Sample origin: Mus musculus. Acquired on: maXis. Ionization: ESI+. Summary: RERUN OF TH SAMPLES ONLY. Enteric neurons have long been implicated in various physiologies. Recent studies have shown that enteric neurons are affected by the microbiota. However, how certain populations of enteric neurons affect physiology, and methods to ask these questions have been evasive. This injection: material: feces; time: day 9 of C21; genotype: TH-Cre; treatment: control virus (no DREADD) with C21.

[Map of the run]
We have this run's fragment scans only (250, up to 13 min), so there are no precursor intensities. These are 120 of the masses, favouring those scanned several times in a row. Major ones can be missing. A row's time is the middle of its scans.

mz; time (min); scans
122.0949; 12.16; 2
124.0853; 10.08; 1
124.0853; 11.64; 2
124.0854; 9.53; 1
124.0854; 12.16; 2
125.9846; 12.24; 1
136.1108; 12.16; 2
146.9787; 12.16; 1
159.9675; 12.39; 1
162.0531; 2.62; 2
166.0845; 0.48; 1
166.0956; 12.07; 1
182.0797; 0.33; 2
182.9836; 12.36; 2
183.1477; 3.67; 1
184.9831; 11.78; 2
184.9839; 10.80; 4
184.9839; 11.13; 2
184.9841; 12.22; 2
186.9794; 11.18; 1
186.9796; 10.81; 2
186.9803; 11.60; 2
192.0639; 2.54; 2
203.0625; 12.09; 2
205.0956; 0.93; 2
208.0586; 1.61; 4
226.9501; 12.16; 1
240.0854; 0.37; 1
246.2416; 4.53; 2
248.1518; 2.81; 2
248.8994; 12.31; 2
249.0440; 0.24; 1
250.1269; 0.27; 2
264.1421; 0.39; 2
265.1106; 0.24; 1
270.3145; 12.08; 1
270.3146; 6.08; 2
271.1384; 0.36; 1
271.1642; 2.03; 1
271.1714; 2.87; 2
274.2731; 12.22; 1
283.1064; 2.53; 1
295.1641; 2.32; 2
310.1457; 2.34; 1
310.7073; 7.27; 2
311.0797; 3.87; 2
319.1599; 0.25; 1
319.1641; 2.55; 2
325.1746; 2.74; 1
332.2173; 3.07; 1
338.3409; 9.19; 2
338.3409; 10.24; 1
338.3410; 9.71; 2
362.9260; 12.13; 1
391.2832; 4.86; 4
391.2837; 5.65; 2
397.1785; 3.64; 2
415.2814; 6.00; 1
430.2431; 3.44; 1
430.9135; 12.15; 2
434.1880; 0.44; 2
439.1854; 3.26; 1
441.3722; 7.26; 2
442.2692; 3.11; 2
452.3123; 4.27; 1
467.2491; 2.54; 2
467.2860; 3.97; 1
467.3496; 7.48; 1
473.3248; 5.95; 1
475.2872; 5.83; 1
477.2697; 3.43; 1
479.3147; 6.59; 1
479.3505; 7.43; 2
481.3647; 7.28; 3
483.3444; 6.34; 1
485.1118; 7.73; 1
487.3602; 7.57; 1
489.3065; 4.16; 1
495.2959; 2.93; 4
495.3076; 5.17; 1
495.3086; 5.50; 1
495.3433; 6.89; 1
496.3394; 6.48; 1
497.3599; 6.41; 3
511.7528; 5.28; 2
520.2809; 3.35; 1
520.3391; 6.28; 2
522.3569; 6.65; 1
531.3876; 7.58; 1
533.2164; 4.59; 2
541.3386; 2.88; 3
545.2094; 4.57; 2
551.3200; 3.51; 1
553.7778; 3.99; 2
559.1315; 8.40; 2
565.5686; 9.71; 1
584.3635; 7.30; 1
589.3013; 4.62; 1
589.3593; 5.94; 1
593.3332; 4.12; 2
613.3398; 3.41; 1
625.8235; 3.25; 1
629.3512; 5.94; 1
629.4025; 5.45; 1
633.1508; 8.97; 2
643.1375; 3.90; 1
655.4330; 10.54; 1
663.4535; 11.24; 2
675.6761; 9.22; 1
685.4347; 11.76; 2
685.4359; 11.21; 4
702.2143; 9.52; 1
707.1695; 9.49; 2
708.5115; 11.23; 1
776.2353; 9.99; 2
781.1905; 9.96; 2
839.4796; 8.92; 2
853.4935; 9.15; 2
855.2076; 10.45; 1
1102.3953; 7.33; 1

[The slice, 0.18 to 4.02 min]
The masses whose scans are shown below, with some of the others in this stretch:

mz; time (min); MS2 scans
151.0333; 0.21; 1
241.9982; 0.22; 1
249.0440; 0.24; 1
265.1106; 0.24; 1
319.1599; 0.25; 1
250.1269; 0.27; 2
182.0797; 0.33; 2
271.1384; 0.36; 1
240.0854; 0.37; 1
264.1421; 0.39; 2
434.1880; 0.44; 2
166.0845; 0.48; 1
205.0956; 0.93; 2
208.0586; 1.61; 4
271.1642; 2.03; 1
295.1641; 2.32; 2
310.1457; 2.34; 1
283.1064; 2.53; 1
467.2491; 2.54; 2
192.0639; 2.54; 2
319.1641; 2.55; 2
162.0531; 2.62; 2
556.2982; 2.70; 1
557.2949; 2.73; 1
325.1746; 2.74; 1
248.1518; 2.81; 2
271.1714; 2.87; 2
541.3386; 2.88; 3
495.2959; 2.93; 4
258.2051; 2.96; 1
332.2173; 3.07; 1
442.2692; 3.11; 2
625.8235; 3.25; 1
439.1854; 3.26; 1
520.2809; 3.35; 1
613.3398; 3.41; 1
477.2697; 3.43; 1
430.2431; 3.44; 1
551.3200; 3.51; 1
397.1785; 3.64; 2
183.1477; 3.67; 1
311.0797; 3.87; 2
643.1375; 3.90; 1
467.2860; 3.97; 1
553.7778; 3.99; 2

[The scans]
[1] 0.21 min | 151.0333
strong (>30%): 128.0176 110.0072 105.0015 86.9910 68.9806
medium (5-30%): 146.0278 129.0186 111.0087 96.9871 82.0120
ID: Reads as magnesium adduct ion (MgC5H7N2O2+). Estimated probability 0.53.

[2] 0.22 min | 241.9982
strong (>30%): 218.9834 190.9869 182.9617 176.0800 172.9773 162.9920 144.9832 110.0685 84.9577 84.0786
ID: Likely inorganic or metal-containing ion. Estimated probability 0.80.

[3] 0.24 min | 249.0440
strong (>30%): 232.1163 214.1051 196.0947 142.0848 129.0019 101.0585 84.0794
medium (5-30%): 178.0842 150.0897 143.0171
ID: No annotation.

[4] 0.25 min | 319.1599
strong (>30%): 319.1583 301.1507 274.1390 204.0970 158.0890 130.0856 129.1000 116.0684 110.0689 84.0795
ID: By mass alone: 130.0856 C6H12NO2+, 116.0684 C5H10NO2+, 84.0795 C5H10N+. Often a marker: 84.0795 (lysine or pipecolate immonium); isomers are possible.

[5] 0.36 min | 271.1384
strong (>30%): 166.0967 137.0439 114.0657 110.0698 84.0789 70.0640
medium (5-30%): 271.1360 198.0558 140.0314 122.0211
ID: Likely formula C11H18N4O4 ([M+H]+, ion C11H19N4O4+). Estimated probability 0.81. Class: Carboxylic acids and derivatives. A better scan would help confirm this.
Possible structures for C11H18N4O4 [M+H]+ (probability): 0.40 CC(=O)NC(CCCNc1nc(O)c(C)[nH]1)C(=O)O; 0.60 not listed

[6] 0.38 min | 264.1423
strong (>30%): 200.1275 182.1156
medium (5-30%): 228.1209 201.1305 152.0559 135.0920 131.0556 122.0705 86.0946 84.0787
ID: Neutral losses: C6H12O6 to 84.0787. Composition C11H22NO6+; not identified further. A better scan would help confirm this.

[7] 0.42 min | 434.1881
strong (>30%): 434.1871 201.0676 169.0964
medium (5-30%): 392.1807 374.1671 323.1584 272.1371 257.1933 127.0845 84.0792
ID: Likely formula C17H31N5O4S2 ([M+H]+, ion C17H32N5O4S2+). A better scan would help confirm this. Estimated probability 0.81.

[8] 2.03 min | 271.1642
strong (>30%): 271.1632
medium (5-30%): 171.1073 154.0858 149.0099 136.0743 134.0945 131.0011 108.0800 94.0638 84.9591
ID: Ion formula probably C13H23N2O4+. A better scan would help confirm this.

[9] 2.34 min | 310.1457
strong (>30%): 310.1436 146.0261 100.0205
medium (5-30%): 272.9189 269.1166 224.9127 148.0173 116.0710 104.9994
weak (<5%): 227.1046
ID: Formula candidates: C16H24NO3S+, score 0.73. Top candidate: [M+H]+ of C16H23NO3S.

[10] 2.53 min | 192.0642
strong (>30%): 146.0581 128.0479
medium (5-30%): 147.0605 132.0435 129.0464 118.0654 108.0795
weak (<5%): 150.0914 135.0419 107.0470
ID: Neutral losses: CH2O2 to 146.0581, CH2O2 + H2O to 128.0479. Likely (2-oxo-2,3-dihydro-1H-indol-3-yl)acetic acid, O=C(O)CC1C(O)=Nc2ccccc21 (C10H9NO3, [M+H]+). Estimated probability 0.87. Class: Indoles and derivatives.
Possible structures for C10H9NO3 [M+H]+ (probability): 0.87 (2-oxo-2,3-dihydro-1H-indol-3-yl)acetic acid, O=C(O)CC1C(O)=Nc2ccccc21; 0.13 not listed

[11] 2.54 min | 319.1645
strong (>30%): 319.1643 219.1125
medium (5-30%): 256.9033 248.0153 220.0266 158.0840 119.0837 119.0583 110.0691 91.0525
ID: Ion formula probably C17H23N2O4+. A better scan would help confirm this.

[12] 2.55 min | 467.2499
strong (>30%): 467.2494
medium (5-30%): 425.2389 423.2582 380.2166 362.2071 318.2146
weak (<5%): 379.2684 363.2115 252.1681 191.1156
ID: Neutral losses: CO2 to 423.2582. Formula candidates: C27H35N2O5+, score 0.28; C22H35N4O7+, score 0.08.

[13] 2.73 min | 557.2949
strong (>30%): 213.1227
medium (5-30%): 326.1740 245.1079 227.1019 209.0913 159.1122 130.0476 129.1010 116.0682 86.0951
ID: Ion formula probably C25H42N5O9+. What was isolated is the M+1 isotope of that ion. Estimated probability 0.54.

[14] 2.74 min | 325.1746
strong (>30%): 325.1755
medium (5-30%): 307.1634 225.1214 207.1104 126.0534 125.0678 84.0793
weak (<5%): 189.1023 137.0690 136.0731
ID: By mass alone: 84.0793 C5H10N+. Often a marker: 84.0793 (lysine or pipecolate immonium); isomers are possible. Formula candidates: C16H25N2O5+, score 0.81. Top candidate: [M+H]+ of C16H24N2O5.

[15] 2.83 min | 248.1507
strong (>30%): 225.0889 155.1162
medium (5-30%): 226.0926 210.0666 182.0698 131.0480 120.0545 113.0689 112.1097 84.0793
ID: By mass alone: 112.1097 C7H14N+, 84.0793 C5H10N+.

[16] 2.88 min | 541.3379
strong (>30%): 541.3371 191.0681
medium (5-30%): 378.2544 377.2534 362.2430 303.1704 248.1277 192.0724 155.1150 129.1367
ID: Likely formula C30H44N4O5 ([M+H]+, ion C30H45N4O5+). Estimated probability 0.87.

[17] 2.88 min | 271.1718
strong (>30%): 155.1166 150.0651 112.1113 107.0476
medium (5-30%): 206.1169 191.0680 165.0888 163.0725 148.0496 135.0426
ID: By mass alone: 112.1113 C7H14N+.

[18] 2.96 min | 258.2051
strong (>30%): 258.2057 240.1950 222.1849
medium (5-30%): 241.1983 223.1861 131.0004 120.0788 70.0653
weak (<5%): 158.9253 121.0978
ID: Likely formula C14H27NO3 ([M+H]+, ion C14H28NO3+). A better scan would help confirm this. Estimated probability 0.87.
Possible structures for C14H27NO3 [M+H]+ (probability): 0.11 CC1NC(CCCCCCCC(=O)O)CCC1O; 0.89 not listed

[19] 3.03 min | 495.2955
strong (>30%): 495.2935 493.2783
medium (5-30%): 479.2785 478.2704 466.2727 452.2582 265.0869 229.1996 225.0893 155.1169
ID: Ion formula probably C28H39N4O4+. A better scan would help confirm this.

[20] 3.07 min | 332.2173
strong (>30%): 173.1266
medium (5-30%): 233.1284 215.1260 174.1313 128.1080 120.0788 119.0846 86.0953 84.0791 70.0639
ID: Likely formula C15H29N3O5 ([M+H]+, ion C15H30N3O5+). Estimated probability 0.95. Class: Carboxylic acids and derivatives.
Possible structures for C15H29N3O5 [M+H]+ (probability): 0.16 Ser-Ile-Ile, CCC(C)C(NC(=O)C(NC(=O)C(N)CO)C(C)CC)C(=O)O; 0.10 Ser-Ile-Leu, CCC(C)C(NC(=O)C(N)CO)C(=O)NC(CC(C)C)C(=O)O; 0.04 Ser-Leu-Leu, CC(C)CC(NC(=O)C(CC(C)C)NC(=O)C(N)CO)C(=O)O; 0.04 Ser-Leu-Ile, CCC(C)C(NC(=O)C(CC(C)C)NC(=O)C(N)CO)C(=O)O; 0.66 not listed

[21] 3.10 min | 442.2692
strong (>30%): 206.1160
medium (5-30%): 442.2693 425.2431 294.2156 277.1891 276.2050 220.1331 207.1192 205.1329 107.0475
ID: Likely formula C25H35N3O4 ([M+H]+, ion C25H36N3O4+). Estimated probability 0.88. Class: Phenols.
Possible structures for C25H35N3O4 [M+H]+ (probability): 0.11 NCCCCN(CCCNC(=O)CCc1ccc(O)cc1)C(=O)CCc1ccc(O)cc1 (in silico); 0.05 O=C(CCc1ccc(O)cc1)NCCCCNCCCNC(=O)CCc1ccc(O)cc1 (in silico); 0.84 not listed

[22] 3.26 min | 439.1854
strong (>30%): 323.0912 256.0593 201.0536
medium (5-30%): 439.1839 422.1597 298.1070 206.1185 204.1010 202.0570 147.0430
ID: Likely formula C24H26N2O6 ([M+H]+, ion C24H27N2O6+). Estimated probability 0.72.

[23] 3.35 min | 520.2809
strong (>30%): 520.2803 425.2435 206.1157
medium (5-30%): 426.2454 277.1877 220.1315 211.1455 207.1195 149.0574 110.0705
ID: Unknown.

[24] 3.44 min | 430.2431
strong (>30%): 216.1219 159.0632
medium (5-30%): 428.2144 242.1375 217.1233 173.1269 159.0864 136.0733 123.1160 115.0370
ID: Likely COC(=O)CCC(=O)OCCN1C(C)(C)CC(OC(=O)CCC(=O)OC)CC1(C)C (C21H35NO8, [M+H]+). Estimated probability 0.75.
Possible structures for C21H35NO8 [M+H]+ (probability): 0.75 COC(=O)CCC(=O)OCCN1C(C)(C)CC(OC(=O)CCC(=O)OC)CC1(C)C; 0.25 not listed

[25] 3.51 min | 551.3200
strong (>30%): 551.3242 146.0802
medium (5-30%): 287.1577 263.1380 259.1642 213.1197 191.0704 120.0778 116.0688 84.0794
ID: By mass alone: 146.0802 C6H12NO3+, 116.0688 C5H10NO2+, 84.0794 C5H10N+. Often a marker: 84.0794 (lysine or pipecolate immonium); isomers are possible.

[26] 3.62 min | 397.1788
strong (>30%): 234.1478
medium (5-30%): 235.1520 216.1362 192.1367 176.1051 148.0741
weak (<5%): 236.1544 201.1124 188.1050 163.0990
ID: Ion formula probably C19H29N2O5S+. Estimated probability 0.56.

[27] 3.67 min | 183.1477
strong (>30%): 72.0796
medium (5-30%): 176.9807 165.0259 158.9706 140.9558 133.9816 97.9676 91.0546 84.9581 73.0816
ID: Ion formula probably C10H19N2O+. Estimated probability 0.84.

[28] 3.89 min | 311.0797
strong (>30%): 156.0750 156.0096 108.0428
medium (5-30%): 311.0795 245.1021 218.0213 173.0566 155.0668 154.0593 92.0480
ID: Likely Sulfadimethoxine, COc1cc(NS(=O)(=O)c2ccc(N)cc2)nc(OC)n1 (C12H14N4O4S, [M+H]+). Estimated probability 0.79. Class: Benzene and substituted derivatives.
Possible structures for C12H14N4O4S [M+H]+ (probability): 0.79 Sulfadimethoxine, COc1cc(NS(=O)(=O)c2ccc(N)cc2)nc(OC)n1; 0.09 sulphamoprine, COc1cc(OC)nc(NS(=O)(=O)c2ccc(N)cc2)n1; 0.05 Sulfadoxine, COc1ncnc(NS(=O)(=O)c2ccc(N)cc2)c1OC; 0.07 not listed

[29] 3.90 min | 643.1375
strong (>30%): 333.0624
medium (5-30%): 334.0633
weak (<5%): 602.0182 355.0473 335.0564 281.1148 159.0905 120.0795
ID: Elutes with scan 28, and the two masses fit one molecule, C12H14N4O4S, as [M+H]+ there and [2M+Na]+ here. So this ion is probably C24H28N8NaO8S2+.

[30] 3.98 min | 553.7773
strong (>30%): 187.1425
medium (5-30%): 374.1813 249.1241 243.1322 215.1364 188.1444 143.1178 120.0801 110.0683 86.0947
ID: By mass alone: 120.0801 C8H10N+, 86.0947 C5H12N+.

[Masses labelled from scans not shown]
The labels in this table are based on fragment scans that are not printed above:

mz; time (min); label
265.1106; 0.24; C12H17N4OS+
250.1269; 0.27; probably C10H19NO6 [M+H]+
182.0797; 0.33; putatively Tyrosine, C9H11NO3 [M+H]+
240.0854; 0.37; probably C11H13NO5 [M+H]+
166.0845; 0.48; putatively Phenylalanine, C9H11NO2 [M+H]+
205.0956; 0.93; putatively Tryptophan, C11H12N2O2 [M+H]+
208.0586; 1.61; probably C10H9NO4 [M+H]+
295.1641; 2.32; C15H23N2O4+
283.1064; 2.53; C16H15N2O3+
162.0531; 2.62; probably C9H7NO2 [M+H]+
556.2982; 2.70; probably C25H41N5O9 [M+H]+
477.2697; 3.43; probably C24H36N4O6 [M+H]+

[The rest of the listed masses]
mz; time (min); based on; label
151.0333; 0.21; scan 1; probably a magnesium adduct ion
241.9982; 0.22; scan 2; probably an inorganic or metal-containing ion
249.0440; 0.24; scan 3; unassigned
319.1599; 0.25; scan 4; unassigned
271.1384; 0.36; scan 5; probably C11H18N4O4 [M+H]+
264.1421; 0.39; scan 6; probably C11H22NO6+
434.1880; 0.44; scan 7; probably C17H31N5O4S2 [M+H]+
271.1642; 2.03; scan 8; tentatively C13H23N2O4+
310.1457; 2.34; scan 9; unassigned
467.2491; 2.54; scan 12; unassigned
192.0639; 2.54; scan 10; likely (2-oxo-2,3-dihydro-1H-indol-3-yl)acetic acid, C10H9NO3 [M+H]+
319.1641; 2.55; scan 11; tentatively C17H23N2O4+
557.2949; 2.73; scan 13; perhaps an isotope peak of C25H42N5O9+
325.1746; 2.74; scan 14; unassigned
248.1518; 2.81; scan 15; unassigned
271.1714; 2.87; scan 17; unassigned
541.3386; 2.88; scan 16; probably C30H44N4O5 [M+H]+
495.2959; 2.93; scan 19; tentatively C28H39N4O4+
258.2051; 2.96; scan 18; probably C14H27NO3 [M+H]+
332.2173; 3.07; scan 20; probably C15H29N3O5 [M+H]+
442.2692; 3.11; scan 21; probably C25H35N3O4 [M+H]+
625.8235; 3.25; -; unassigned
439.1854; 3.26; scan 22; probably C24H26N2O6 [M+H]+
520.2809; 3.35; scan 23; unassigned
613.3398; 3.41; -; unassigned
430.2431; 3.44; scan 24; likely COC(=O)CCC(=O)OCCN1C(C)(C)CC(OC(=O)CCC(=O)OC)CC1(C)C, C21H35NO8 [M+H]+, usually a lab contaminant
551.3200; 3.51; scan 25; unassigned
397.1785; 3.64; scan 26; tentatively C19H29N2O5S+
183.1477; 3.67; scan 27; tentatively C10H19N2O+
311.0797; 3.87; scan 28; likely Sulfadimethoxine, C12H14N4O4S [M+H]+, often an added standard
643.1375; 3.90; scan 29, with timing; probably [2M+Na]+ of the molecule that gives 311.0797 (likely Sulfadimethoxine), often an added standard
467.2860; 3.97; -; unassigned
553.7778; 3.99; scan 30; unassigned

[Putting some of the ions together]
- At 3.87 min, 2 masses probably come from one molecule, likely Sulfadimethoxine (C12H14N4O4S), often an added standard: 311.0797 [M+H]+ and 643.1375 [2M+Na]+.